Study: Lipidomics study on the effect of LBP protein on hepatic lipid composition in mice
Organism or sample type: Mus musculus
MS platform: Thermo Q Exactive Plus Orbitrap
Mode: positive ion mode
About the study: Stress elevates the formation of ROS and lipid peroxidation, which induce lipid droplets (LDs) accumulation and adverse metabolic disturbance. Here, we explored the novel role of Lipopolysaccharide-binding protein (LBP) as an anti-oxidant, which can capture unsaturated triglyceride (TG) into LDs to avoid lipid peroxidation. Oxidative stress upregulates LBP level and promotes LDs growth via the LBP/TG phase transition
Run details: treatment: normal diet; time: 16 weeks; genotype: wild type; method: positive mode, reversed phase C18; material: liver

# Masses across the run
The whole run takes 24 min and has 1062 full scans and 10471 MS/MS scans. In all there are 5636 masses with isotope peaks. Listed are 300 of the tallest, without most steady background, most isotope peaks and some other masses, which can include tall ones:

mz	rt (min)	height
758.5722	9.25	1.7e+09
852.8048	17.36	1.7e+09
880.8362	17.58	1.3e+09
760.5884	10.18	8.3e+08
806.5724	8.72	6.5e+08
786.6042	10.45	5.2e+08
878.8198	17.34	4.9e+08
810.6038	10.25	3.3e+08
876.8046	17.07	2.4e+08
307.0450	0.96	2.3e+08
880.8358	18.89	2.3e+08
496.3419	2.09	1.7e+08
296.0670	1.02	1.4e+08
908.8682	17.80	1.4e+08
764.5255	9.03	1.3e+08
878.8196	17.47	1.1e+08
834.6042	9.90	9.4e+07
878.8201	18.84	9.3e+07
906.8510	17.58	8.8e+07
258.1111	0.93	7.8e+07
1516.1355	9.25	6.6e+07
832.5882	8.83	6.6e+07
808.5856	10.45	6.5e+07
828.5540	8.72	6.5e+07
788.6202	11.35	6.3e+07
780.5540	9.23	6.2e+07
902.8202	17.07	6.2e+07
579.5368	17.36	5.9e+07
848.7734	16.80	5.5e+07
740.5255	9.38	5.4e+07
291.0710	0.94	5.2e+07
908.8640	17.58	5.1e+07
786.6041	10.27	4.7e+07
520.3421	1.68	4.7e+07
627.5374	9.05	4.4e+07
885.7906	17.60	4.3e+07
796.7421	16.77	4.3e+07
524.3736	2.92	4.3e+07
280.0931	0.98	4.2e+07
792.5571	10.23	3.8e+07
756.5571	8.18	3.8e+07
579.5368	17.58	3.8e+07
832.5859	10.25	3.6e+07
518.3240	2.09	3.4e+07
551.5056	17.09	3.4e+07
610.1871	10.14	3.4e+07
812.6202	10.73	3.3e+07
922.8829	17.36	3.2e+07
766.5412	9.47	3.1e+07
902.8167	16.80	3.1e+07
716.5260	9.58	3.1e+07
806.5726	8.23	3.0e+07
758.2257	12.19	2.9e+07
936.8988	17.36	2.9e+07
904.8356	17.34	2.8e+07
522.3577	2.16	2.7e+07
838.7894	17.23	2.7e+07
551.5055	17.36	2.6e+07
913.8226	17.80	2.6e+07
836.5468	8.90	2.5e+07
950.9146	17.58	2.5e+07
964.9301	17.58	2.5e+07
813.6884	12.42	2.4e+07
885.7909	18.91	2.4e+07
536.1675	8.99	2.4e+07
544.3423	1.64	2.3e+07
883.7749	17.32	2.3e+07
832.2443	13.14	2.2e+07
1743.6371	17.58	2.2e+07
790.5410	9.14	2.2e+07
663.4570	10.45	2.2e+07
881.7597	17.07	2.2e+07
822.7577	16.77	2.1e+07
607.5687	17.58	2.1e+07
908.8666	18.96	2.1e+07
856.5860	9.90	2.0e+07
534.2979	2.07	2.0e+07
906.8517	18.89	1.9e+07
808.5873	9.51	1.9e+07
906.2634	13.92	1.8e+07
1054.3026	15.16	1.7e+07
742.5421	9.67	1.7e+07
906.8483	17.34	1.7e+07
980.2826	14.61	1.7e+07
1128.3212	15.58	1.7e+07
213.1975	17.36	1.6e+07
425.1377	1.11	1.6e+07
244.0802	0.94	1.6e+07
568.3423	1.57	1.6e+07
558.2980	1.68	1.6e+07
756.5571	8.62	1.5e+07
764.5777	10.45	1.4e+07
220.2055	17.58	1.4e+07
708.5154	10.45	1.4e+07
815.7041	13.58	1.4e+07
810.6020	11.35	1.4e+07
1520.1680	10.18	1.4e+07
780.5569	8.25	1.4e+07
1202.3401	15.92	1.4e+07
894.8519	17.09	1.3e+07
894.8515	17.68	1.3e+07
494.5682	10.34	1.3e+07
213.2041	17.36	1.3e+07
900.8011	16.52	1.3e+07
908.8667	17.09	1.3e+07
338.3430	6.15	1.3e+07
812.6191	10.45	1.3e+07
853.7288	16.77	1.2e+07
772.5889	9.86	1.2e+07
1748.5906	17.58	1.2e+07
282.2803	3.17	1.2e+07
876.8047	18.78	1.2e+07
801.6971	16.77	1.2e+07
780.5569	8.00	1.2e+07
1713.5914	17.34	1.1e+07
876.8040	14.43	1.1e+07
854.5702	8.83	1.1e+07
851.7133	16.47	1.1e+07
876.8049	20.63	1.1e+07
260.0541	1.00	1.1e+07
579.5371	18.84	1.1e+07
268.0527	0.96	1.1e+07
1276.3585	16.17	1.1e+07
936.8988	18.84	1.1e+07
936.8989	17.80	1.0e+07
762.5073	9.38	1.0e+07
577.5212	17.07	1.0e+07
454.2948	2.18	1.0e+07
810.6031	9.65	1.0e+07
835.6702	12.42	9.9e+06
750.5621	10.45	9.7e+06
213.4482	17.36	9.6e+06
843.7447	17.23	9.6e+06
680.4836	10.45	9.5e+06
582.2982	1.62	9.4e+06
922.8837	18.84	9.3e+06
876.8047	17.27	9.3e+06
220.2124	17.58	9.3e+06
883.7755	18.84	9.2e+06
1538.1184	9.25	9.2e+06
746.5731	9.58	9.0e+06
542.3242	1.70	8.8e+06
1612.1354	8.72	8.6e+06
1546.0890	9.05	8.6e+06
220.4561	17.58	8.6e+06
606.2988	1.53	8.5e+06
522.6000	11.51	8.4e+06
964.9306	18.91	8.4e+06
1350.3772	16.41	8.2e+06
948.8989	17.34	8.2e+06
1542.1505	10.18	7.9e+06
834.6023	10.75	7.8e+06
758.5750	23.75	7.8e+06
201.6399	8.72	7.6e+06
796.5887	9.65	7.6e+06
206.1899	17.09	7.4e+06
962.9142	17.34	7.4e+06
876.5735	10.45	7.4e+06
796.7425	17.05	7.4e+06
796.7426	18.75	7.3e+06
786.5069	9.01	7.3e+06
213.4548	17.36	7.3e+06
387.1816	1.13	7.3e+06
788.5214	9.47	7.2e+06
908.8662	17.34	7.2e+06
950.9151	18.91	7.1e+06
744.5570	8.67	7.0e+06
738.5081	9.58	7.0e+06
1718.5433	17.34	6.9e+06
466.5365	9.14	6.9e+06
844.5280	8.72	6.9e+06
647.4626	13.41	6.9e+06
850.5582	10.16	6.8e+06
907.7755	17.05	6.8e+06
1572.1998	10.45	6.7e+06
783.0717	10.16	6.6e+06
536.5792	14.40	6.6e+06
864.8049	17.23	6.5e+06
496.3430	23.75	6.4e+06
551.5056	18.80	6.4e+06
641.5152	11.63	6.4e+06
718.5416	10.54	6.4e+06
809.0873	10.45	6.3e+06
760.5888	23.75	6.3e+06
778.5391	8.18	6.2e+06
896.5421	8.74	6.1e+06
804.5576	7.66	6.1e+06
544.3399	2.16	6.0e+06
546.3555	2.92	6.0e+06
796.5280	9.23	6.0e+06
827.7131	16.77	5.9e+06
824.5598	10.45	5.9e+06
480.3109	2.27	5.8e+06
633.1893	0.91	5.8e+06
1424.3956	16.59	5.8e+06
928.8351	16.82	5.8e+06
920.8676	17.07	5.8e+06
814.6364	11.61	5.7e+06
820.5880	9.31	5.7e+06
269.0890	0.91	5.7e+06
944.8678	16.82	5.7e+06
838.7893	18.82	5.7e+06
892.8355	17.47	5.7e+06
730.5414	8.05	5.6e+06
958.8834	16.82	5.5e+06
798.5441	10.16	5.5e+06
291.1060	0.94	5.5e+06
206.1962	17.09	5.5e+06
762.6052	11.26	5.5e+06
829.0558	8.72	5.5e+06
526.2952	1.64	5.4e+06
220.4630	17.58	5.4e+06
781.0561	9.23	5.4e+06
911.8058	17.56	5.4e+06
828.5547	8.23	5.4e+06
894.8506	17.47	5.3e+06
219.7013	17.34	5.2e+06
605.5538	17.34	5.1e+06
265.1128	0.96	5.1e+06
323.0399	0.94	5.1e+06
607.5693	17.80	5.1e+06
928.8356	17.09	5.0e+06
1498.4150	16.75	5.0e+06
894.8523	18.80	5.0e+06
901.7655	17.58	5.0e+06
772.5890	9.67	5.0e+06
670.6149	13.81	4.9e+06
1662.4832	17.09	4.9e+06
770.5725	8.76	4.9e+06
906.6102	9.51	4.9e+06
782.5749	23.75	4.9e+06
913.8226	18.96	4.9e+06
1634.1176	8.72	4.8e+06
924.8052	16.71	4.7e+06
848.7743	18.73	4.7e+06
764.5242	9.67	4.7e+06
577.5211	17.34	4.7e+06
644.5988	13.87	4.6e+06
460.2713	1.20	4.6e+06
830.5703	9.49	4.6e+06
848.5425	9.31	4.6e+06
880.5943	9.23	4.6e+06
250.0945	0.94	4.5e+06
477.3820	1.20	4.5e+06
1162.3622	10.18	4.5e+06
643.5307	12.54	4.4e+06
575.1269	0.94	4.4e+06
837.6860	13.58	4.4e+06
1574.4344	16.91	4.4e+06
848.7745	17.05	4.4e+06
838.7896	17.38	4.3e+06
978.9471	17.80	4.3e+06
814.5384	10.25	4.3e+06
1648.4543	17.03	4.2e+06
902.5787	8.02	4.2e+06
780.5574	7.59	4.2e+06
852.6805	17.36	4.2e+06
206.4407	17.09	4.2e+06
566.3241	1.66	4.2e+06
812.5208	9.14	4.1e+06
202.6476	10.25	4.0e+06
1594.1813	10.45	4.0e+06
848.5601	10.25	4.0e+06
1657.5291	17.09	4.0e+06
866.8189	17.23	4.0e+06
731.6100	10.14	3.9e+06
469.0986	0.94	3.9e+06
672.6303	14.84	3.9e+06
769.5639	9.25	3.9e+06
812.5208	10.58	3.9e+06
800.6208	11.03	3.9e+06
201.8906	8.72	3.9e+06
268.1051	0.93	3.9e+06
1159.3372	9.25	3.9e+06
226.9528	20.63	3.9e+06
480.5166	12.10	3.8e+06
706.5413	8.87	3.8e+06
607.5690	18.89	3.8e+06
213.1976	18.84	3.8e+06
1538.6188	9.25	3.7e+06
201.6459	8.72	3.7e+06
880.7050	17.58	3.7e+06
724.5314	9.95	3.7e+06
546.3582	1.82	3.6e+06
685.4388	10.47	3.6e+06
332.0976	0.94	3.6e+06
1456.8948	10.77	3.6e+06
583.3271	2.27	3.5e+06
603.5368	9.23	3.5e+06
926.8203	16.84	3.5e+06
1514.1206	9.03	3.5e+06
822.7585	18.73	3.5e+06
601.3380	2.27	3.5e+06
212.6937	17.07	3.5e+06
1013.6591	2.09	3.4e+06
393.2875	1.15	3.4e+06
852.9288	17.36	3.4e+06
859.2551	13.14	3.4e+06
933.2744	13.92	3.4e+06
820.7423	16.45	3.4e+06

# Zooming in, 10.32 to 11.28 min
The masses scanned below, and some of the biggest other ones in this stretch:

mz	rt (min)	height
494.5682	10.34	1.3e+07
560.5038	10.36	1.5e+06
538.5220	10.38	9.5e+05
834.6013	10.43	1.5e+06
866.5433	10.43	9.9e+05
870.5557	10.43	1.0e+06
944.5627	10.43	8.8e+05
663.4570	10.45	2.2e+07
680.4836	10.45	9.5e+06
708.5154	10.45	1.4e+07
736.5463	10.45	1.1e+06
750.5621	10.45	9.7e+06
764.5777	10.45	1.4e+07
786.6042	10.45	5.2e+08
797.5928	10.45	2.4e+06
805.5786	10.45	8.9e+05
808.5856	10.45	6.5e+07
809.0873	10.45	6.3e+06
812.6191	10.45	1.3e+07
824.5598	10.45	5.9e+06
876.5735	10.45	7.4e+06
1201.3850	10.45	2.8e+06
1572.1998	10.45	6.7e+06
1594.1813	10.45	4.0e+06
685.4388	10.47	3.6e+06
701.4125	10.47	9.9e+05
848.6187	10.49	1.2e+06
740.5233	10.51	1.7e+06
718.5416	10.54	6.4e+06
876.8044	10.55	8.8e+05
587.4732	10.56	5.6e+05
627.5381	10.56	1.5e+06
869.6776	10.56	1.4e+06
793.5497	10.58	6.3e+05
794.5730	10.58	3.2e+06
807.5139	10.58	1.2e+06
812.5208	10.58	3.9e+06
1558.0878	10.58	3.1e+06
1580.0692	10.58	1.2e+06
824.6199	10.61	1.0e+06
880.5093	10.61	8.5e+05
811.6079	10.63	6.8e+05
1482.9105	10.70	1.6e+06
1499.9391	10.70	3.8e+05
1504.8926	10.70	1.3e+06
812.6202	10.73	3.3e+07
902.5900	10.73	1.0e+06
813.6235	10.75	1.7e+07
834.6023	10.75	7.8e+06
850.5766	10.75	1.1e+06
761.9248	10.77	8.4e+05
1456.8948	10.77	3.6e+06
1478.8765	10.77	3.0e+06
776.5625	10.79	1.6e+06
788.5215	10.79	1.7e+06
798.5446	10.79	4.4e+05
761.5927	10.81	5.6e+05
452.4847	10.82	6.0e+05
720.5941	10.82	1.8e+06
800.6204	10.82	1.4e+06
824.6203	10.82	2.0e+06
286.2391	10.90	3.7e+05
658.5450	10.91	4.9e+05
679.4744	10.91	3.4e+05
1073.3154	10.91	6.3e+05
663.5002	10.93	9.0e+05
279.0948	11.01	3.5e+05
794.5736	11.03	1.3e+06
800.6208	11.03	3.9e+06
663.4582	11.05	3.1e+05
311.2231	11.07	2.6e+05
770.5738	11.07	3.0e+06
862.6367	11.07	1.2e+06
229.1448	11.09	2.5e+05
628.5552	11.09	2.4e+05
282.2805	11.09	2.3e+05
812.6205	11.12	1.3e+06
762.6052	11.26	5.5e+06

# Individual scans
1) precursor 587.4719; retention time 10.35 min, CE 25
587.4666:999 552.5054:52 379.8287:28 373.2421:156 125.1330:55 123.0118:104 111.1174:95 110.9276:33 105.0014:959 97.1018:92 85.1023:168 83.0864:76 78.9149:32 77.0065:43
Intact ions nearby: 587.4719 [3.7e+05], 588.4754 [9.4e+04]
Fragments with one fitting formula: 125.1330 C9H17+, 111.1174 C8H15+, 97.1018 C7H13+, 85.1023 C6H13+, 83.0864 C6H11+.

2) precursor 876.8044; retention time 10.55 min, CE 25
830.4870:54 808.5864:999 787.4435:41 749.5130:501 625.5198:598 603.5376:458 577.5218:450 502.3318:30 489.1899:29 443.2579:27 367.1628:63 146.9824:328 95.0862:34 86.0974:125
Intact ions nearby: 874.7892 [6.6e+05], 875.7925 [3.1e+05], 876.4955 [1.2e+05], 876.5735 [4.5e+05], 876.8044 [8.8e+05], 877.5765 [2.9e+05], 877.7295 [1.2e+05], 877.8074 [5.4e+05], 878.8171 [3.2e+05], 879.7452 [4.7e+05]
Ion formula C55H106NO6+; adduct and structure open. This scan alone may not settle the call. Much of the strong signal is not assigned to this ion.

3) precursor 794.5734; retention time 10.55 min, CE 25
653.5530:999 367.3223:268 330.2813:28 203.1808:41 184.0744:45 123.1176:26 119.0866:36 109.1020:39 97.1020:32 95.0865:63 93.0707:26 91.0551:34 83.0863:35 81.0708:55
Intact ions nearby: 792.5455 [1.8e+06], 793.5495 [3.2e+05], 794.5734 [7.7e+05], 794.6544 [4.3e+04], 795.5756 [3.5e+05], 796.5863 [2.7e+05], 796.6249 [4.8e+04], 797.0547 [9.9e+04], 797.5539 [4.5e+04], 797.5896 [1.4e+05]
Lipid: PE 40:5 (C45H80NO8P, [M+H]+).
Assigned peaks: 81.0708 C6H9+; 95.0865 C7H11+; 203.1808 C15H23+

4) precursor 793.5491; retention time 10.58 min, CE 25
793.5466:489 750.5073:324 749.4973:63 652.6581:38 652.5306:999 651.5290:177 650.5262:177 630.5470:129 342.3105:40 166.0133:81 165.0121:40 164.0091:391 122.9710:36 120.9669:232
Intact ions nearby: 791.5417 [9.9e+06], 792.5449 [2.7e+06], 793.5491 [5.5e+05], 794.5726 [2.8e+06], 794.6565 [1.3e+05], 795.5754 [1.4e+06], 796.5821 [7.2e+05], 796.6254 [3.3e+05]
Ion formula probably C42H79N2NaO8P+. Another ion of the same compound would help confirm this.

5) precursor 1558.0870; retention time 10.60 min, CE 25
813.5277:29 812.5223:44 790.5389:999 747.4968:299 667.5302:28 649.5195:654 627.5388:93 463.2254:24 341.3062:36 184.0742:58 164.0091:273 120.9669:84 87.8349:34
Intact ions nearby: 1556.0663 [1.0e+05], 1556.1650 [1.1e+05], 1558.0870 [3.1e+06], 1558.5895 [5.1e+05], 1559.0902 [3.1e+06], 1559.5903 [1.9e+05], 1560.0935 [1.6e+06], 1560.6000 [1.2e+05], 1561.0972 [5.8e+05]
Ion formula probably C86H156N2NaO16P2+. Another ion of the same compound would help confirm this. Much of the strong signal is not assigned to this ion.

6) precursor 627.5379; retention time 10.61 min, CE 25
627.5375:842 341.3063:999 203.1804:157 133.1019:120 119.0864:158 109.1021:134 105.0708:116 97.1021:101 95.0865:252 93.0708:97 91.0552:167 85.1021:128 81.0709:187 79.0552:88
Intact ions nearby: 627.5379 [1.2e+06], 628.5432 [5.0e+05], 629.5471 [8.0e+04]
Ion formula probably C41H71O4+. Estimated probability 0.51.
Assigned peaks: 79.0552 C6H7+; 81.0709 C6H9+; 85.1021 C6H13+; 91.0552 C7H7+; 93.0708 C7H9+; 95.0865 C7H11+; 97.1021 C7H13+; 105.0708 C8H9+; 109.1021 C8H13+; 119.0864 C9H11+; 133.1019 C10H13+; 203.1804 C15H23+; 627.5375 precursor

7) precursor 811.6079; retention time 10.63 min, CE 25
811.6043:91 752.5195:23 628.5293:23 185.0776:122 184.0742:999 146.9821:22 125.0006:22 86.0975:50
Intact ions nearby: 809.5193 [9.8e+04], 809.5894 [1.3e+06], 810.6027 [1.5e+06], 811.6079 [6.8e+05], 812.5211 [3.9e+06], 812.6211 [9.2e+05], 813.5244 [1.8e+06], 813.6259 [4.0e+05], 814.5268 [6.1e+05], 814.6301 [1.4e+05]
Lipid PC 38:4 (C46H84NO8P, [M+H]+); chains and positions are not fixed. The selected precursor is its M+1 isotope peak. Estimated probability 0.92.

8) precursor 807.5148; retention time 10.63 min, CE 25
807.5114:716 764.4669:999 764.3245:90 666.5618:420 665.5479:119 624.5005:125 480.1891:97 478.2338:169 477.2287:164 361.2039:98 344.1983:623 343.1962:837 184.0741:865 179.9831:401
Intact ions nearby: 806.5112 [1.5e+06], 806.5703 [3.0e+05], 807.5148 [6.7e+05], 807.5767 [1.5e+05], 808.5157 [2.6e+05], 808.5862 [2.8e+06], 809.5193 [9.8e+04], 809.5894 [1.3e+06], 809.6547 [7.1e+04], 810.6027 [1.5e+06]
Not annotated.

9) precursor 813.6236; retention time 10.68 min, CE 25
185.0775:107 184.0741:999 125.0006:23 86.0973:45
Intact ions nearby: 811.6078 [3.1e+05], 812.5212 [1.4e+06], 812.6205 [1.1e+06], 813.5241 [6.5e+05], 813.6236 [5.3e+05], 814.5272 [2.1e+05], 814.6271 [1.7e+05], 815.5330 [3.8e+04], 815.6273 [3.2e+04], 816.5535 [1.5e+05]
Likely the lipid PC 38:3 (C46H86NO8P, [M+H]+). The selected precursor is its M+1 isotope peak. Estimated probability 0.88. The spectrum may be mixed.

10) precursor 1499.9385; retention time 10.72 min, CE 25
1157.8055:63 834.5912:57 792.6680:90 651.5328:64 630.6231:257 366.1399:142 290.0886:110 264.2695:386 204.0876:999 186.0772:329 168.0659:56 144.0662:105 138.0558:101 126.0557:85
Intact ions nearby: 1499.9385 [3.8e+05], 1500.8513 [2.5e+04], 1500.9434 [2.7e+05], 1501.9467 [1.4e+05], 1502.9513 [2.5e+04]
Ion formula probably C73H135N4O27+. Another ion of the same compound would help confirm this. Estimated probability 0.74.
Assigned peaks: 126.0557 C6H8NO2+; 138.0558 C7H8NO2+; 144.0662 C6H10NO3+; 186.0772 C8H12NO4+; 204.0876 C8H14NO5+; 290.0886 C11H16NO8+

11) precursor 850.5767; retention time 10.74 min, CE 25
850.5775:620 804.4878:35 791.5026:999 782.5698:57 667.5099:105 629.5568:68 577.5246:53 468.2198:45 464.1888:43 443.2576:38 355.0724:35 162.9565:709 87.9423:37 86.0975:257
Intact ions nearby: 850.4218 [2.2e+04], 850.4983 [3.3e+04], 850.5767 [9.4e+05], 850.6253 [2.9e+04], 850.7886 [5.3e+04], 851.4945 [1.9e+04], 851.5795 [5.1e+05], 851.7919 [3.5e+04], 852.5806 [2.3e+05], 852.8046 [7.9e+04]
Ion formula C46H86KNO8P+; adduct and structure open. Estimated probability 0.94. Likely class: Glycerophospholipids. Another ion of the same compound would help confirm this.
Assigned peaks: 86.0975 C5H12N+; 162.9565 C2H5KO4P+; 577.5246 C37H69O4+; 629.5568 C41H73O4+; 850.5775 precursor

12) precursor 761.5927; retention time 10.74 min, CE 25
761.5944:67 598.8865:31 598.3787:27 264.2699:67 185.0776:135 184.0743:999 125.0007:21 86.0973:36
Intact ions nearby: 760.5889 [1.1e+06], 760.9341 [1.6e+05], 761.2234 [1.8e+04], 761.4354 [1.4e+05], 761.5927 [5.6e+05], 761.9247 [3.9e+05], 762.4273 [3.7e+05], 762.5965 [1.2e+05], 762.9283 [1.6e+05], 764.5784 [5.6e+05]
Likely the lipid PC 34:1 (C42H82NO8P, [M+H]+). The selected precursor is its M+1 isotope peak. Estimated probability 0.87.

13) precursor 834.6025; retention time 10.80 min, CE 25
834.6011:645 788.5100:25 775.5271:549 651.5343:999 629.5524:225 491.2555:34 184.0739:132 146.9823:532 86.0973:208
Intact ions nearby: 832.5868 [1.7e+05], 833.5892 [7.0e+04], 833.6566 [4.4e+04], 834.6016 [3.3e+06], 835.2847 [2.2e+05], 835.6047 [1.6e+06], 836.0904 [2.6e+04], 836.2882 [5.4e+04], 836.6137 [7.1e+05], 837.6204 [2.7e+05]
Comes out with scan 11, and the two masses fit one molecule, C46H86NO8P, as [M+K]+ there and [M+Na]+ here. That would make the ion C46H86NNaO8P+.
Assigned peaks: 86.0973 C5H12N+; 146.9823 C2H5NaO4P+; 629.5524 C39H74NaO4+; 834.6011 precursor

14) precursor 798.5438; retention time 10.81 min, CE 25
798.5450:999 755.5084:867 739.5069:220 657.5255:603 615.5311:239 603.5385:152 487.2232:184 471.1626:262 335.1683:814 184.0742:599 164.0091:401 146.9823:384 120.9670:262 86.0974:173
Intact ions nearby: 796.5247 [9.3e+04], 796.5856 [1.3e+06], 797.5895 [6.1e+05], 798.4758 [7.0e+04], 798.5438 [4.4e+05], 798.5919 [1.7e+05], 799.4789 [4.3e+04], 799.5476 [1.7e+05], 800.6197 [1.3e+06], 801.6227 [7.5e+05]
Ion formula C45H78NNaO7P+; adduct and structure open. Estimated probability 0.90. Likely class: Glycerophospholipids. This scan alone may not settle the call.
Assigned peaks: 86.0974 C5H12N+; 146.9823 C2H5NaO4P+; 164.0091 C2H8NNaO4P+; 798.5450 precursor

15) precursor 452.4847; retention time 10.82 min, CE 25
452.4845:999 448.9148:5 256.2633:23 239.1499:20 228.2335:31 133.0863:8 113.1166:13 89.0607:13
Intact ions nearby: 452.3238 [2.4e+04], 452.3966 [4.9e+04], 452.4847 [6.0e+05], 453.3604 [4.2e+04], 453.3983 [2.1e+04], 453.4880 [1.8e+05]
Ion formula probably C30H62NO+.

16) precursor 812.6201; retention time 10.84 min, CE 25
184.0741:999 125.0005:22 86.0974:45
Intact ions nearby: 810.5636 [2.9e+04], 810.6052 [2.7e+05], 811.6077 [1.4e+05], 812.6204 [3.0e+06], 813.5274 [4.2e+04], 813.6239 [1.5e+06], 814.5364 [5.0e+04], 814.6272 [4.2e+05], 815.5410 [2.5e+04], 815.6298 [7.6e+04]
Comes out with scan 11, and the two masses fit one molecule, C46H86NO8P, as [M+K]+ there and [M+H]+ here. Lipid PC 38:3 (C46H86NO8P, [M+H]+); chains and positions are not fixed. Estimated probability 0.97.
Assigned peaks: 86.0974 C5H12N+; 184.0741 C5H15NO4P+

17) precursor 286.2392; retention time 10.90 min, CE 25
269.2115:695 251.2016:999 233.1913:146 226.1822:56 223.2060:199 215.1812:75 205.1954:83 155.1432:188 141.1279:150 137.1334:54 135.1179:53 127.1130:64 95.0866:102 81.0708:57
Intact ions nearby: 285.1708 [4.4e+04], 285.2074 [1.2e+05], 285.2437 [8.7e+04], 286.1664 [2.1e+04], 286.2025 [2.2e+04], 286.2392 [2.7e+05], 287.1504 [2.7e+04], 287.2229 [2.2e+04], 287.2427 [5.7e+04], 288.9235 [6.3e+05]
Ion C16H32NO3+, likely [M+NH4]+ of C16H28O3; structure open.

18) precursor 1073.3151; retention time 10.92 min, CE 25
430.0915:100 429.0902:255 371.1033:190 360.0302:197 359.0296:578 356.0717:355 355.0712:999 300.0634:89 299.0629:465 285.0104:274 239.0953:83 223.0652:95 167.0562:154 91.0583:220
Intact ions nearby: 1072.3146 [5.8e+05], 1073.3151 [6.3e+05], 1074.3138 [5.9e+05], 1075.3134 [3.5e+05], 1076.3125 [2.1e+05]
Reads as siloxane background ion. Estimated probability 0.95.

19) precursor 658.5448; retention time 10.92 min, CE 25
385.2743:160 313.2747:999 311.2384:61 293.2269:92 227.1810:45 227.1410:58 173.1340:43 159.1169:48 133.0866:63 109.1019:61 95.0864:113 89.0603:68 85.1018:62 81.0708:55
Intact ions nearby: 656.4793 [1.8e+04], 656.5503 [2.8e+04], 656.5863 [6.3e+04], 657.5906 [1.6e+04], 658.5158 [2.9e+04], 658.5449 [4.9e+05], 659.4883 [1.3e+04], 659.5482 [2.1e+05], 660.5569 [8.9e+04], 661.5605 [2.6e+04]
Ion formula C41H72NO5+; adduct and structure open.

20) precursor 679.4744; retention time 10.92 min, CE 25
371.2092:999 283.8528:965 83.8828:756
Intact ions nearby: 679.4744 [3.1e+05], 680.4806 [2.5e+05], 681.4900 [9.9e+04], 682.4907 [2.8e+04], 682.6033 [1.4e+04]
Comes out with scan 19, and the two masses fit one molecule, C41H68O5, as [M+NH4]+ there and [M+K]+ here. So this ion is probably C41H68KO5+.

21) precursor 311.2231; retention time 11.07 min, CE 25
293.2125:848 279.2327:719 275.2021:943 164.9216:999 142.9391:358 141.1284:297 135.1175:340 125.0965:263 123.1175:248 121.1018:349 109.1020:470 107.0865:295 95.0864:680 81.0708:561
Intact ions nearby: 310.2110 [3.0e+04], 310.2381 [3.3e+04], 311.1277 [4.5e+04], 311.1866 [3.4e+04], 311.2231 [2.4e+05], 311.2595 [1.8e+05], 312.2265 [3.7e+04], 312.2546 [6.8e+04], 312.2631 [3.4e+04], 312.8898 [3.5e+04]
Ion formula C18H31O4+; adduct and structure open. Estimated probability 0.97. The spectrum may be mixed.
Assigned peaks: 81.0708 C6H9+; 95.0864 C7H11+; 107.0865 C8H11+; 109.1020 C8H13+; 121.1018 C9H13+; 123.1175 C9H15+; 125.0965 C8H13O+; 135.1175 C10H15+; 141.1284 C9H17O+; 275.2021 C18H27O2+ loss of 2 H2O

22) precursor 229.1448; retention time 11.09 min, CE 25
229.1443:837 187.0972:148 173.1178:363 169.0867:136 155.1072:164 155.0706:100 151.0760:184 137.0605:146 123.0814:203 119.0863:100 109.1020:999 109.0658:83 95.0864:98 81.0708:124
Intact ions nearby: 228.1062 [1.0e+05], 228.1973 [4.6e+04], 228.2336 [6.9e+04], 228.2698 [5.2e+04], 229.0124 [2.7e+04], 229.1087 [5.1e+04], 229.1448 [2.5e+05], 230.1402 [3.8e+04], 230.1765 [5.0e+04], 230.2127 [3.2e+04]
Ion C12H21O4+, likely [M+H]+ of C12H20O4; structure open. Estimated probability 0.76.
Assigned peaks: 81.0708 C6H9+; 95.0864 C7H11+; 109.0658 C7H9O+; 109.1020 C8H13+; 119.0863 C9H11+; 123.0814 C8H11O+; 151.0760 C9H11O2+; 155.0706 C8H11O3+ loss of C4H10O; 155.1072 C9H15O2+ loss of C3H6O2; 169.0867 C9H13O3+ loss of C3H8O; 173.1178 C9H17O3+ loss of C3H4O; 187.0972 C9H15O4+ loss of C3H6; 229.1443 precursor

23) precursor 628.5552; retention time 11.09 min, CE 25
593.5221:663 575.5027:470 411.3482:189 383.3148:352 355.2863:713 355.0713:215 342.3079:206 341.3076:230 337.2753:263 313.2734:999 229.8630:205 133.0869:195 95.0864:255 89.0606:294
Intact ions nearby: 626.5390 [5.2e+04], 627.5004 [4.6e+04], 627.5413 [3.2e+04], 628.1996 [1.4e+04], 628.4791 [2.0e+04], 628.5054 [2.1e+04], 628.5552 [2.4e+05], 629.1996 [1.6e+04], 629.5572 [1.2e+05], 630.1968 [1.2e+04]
Fragments with one fitting formula: 133.0869 C6H13O3+, 95.0864 C7H11+, 89.0606 C4H9O2+. Commonly read as 133.0869 (polyethylene glycol unit), 89.0606 (polyethylene glycol unit), though other structures fit.

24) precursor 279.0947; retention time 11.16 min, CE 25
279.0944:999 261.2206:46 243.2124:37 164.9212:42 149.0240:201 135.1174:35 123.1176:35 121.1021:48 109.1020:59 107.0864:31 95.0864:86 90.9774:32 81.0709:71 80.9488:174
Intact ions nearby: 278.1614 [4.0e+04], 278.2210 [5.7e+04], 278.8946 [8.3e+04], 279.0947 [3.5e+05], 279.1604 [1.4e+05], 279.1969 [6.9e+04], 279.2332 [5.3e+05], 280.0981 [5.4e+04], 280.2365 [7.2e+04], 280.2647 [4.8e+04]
Ion formula probably C18H16OP+. This scan alone may not settle the call. The spectrum may be mixed.

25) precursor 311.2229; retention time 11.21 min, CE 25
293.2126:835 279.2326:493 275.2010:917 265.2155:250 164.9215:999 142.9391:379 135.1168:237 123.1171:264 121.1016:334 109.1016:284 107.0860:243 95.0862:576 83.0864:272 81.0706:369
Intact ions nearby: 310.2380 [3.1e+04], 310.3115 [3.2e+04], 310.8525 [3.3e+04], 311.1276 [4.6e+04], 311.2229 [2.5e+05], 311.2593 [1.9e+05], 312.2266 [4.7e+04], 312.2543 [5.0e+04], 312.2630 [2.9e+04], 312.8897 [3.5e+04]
Ion formula C18H31O4+; adduct and structure open. Estimated probability 0.97. The spectrum may be mixed.
Assigned peaks: 81.0706 C6H9+; 83.0864 C6H11+; 95.0862 C7H11+; 107.0860 C8H11+; 109.1016 C8H13+; 121.1016 C9H13+; 123.1171 C9H15+; 293.2126 C18H29O3+ loss of H2O

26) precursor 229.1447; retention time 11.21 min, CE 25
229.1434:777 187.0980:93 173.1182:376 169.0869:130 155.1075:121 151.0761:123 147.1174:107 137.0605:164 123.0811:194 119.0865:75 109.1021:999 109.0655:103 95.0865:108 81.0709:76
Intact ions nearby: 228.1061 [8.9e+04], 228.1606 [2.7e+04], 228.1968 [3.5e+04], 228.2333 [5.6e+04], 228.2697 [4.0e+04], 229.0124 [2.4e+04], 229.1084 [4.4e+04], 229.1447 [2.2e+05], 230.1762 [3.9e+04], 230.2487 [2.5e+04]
Formula candidates: C12H21O4+ 0.82. If right, neutral C12H20O4, [M+H]+. Under C12H21O4+: fragment formulas: 187.0980 C9H15O4+, 173.1182 C9H17O3+, 169.0869 C9H13O3+, 155.1075 C9H15O2+, 151.0761 C9H11O2+, 147.1174 C11H15+, 123.0811 C8H11O+, 119.0865 C9H11+, 109.1021 C8H13+, 109.0655 C7H9O+, 95.0865 C7H11+, 81.0709 C6H9+.

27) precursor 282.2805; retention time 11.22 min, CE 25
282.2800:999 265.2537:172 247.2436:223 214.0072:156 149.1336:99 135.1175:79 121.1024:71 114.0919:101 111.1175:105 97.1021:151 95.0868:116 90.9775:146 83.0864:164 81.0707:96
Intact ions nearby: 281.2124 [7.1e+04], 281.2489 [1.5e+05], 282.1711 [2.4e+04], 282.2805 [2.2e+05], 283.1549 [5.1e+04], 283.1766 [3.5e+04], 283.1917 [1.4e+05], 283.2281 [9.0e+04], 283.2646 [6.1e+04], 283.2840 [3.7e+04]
Ion formula C18H36NO+; adduct and structure open. Estimated probability 1.00. Likely class: Fatty Acyls.
Assigned peaks: 81.0707 C6H9+; 83.0864 C6H11+; 95.0868 C7H11+; 97.1021 C7H13+; 111.1175 C8H15+; 114.0919 C6H12NO+; 121.1024 C9H13+; 135.1175 C10H15+; 149.1336 C11H17+; 247.2436 C18H31+ loss of H2O + NH3; 282.2800 precursor

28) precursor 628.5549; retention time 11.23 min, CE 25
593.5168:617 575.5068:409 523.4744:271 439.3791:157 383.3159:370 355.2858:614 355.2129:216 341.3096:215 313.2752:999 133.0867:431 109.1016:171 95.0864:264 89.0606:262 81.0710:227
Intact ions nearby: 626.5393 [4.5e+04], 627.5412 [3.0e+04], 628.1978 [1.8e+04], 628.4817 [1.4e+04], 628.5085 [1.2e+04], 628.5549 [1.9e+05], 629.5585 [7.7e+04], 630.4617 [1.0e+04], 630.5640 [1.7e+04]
Ion formula probably C37H74NO6+.

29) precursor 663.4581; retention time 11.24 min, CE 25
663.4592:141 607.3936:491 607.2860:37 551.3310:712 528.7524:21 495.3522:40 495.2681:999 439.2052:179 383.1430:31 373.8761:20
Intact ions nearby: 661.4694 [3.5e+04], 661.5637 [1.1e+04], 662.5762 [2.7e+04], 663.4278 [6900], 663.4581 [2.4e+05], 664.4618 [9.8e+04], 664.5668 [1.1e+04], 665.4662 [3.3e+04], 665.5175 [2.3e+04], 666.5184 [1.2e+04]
[M+H]+ of C42H63O4P; best candidate, uncertain: Tris(2,4-di-tert-butylphenyl)phosphate, CC(C)(C)c1ccc(OP(=O)(Oc2ccc(C(C)(C)C)cc2C(C)(C)C)Oc2ccc(C(C)(C)C)cc2C(C)(C)C)c(C(C)(C)C)c1.

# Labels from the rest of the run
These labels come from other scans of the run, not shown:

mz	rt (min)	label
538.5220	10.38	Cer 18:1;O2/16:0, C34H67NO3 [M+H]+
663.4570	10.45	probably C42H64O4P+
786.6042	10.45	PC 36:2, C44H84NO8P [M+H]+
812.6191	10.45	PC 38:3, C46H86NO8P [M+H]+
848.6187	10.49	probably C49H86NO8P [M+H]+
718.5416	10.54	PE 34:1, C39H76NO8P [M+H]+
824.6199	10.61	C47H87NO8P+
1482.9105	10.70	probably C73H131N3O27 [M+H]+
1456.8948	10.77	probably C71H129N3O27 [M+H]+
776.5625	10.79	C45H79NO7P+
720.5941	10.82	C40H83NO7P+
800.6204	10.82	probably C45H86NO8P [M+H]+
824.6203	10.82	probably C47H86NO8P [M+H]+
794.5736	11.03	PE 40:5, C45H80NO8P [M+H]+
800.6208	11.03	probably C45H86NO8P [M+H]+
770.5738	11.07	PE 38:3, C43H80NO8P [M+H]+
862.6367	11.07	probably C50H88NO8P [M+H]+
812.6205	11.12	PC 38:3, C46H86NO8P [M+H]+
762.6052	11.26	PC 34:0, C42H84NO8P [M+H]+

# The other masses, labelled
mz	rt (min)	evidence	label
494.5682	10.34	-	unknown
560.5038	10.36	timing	probably [M+Na]+ of the molecule that gives 538.5220 (Cer 18:1;O2/16:0)
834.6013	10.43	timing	probably [M+Na]+ of the molecule that gives 812.6191 (PC 38:3)
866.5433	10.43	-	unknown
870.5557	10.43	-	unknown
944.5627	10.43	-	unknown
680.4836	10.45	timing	probably [M+NH4]+ of the molecule that gives 663.4570 (C42H63O4P)
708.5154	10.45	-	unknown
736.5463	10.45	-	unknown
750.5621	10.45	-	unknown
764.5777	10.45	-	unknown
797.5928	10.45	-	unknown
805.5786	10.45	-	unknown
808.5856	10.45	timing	probably [M+Na]+ of the molecule that gives 786.6042 (PC 36:2)
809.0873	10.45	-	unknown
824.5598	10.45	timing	probably [M+K]+ of the molecule that gives 786.6042 (PC 36:2)
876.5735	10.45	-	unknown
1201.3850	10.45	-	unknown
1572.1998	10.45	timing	probably [2M+H]+ of the molecule that gives 786.6042 (PC 36:2)
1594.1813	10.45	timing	probably [2M+Na]+ of the molecule that gives 786.6042 (PC 36:2)
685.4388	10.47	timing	probably [M+Na]+ of the molecule that gives 663.4570 (C42H63O4P)
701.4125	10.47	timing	probably [M+K]+ of the molecule that gives 663.4570 (C42H63O4P)
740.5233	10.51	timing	probably [M+Na]+ of the molecule that gives 718.5416 (PE 34:1)
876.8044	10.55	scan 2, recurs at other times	probably C55H106NO6+ (the spectrum may be mixed) (perhaps background, or a peak's tail)
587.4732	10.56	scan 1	unknown
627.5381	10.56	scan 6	tentatively C41H71O4+
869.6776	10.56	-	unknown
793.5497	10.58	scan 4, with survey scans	probably an isotope peak of 790.5386, and not the ion that its scan alone suggests
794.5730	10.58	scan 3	PE 40:5, C45H80NO8P [M+H]+
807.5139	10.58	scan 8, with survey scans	probably an isotope peak of 806.5115
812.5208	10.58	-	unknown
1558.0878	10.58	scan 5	tentatively C86H156N2NaO16P2+ (the spectrum may be mixed)
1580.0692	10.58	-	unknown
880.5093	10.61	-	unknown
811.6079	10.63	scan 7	perhaps an isotope peak of C46H85NO8P+
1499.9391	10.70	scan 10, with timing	probably [M+NH4]+ of the molecule that gives 1482.9105 (C73H131N3O27)
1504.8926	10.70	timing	probably [M+Na]+ of the molecule that gives 1482.9105 (C73H131N3O27)
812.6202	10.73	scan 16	PC 38:3, C46H86NO8P [M+H]+
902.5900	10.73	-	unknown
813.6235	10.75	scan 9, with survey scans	probably an isotope peak of 812.6202
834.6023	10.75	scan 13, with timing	probably [M+Na]+ of the molecule that gives 812.6202 (PC 38:3)
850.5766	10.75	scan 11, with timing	probably [M+K]+ of the molecule that gives 812.6202 (PC 38:3)
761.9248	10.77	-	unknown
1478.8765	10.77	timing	probably [M+Na]+ of the molecule that gives 1456.8948 (C71H129N3O27)
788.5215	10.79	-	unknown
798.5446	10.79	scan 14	probably C45H78NNaO7P+
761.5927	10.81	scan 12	perhaps an isotope peak of C42H83NO8P+
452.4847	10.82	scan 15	tentatively C30H62NO+
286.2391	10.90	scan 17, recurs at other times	probably C16H28O3 [M+NH4]+ (perhaps background, or a peak's tail)
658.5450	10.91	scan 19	probably C41H72NO5+, which with 663.5002 and 679.4744 fits [M+NH4]+ of C41H68O5
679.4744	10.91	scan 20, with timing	probably [M+K]+ of the molecule that gives 658.5450 (C41H68O5)
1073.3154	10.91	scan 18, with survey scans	probably an isotope peak of 1072.3149
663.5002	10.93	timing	probably [M+Na]+ of the molecule that gives 658.5450 (C41H68O5)
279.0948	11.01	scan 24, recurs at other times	tentatively C18H16OP+ (the spectrum may be mixed) (perhaps background, or a peak's tail)
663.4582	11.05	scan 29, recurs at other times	tentatively Tris(2,4-di-tert-butylphenyl)phosphate, C42H63O4P [M+H]+, usually a lab contaminant (perhaps background, or a peak's tail)
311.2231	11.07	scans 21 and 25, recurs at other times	C18H31O4+ (the spectrum may be mixed) (perhaps background, or a peak's tail)
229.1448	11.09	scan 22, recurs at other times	probably C12H20O4 [M+H]+ (perhaps background, or a peak's tail)
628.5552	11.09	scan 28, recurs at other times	tentatively C37H74NO6+ (perhaps background, or a peak's tail)
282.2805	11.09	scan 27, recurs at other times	C18H36NO+ (perhaps background, or a peak's tail)

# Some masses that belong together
- At 10.38 min, 2 masses probably come from one molecule, Cer 18:1;O2/16:0 (C34H67NO3): 538.5220 [M+H]+ and 560.5038 [M+Na]+.
- At 10.45 min, 5 masses probably come from one molecule, PC 36:2 (C44H84NO8P): 786.6042 [M+H]+, 808.5856 [M+Na]+, 824.5598 [M+K]+, 1572.1998 [2M+H]+ and 1594.1813 [2M+Na]+.
- At 10.45 min, 2 masses probably come from one molecule, PC 38:3 (C46H86NO8P): 812.6191 [M+H]+ and 834.6013 [M+Na]+.
- At 10.45 min, 4 masses probably come from one molecule, C42H63O4P: 663.4570 [M+H]+, 685.4388 [M+Na]+, 680.4836 [M+NH4]+ and 701.4125 [M+K]+.
- At 10.54 min, 2 masses probably come from one molecule, PE 34:1 (C39H76NO8P): 718.5416 [M+H]+ and 740.5233 [M+Na]+.
- At 10.70 min, 3 masses probably come from one molecule, C73H131N3O27: 1482.9105 [M+H]+, 1504.8926 [M+Na]+ and 1499.9391 [M+NH4]+.
- At 10.73 min, 3 masses probably come from one molecule, PC 38:3 (C46H86NO8P): 812.6202 [M+H]+, 834.6023 [M+Na]+ and 850.5766 [M+K]+.
- At 10.77 min, 2 masses probably come from one molecule, C71H129N3O27: 1456.8948 [M+H]+ and 1478.8765 [M+Na]+.
- At 10.91 min, 3 masses probably come from one molecule, C41H68O5: 658.5450 [M+NH4]+, 663.5002 [M+Na]+ and 679.4744 [M+K]+.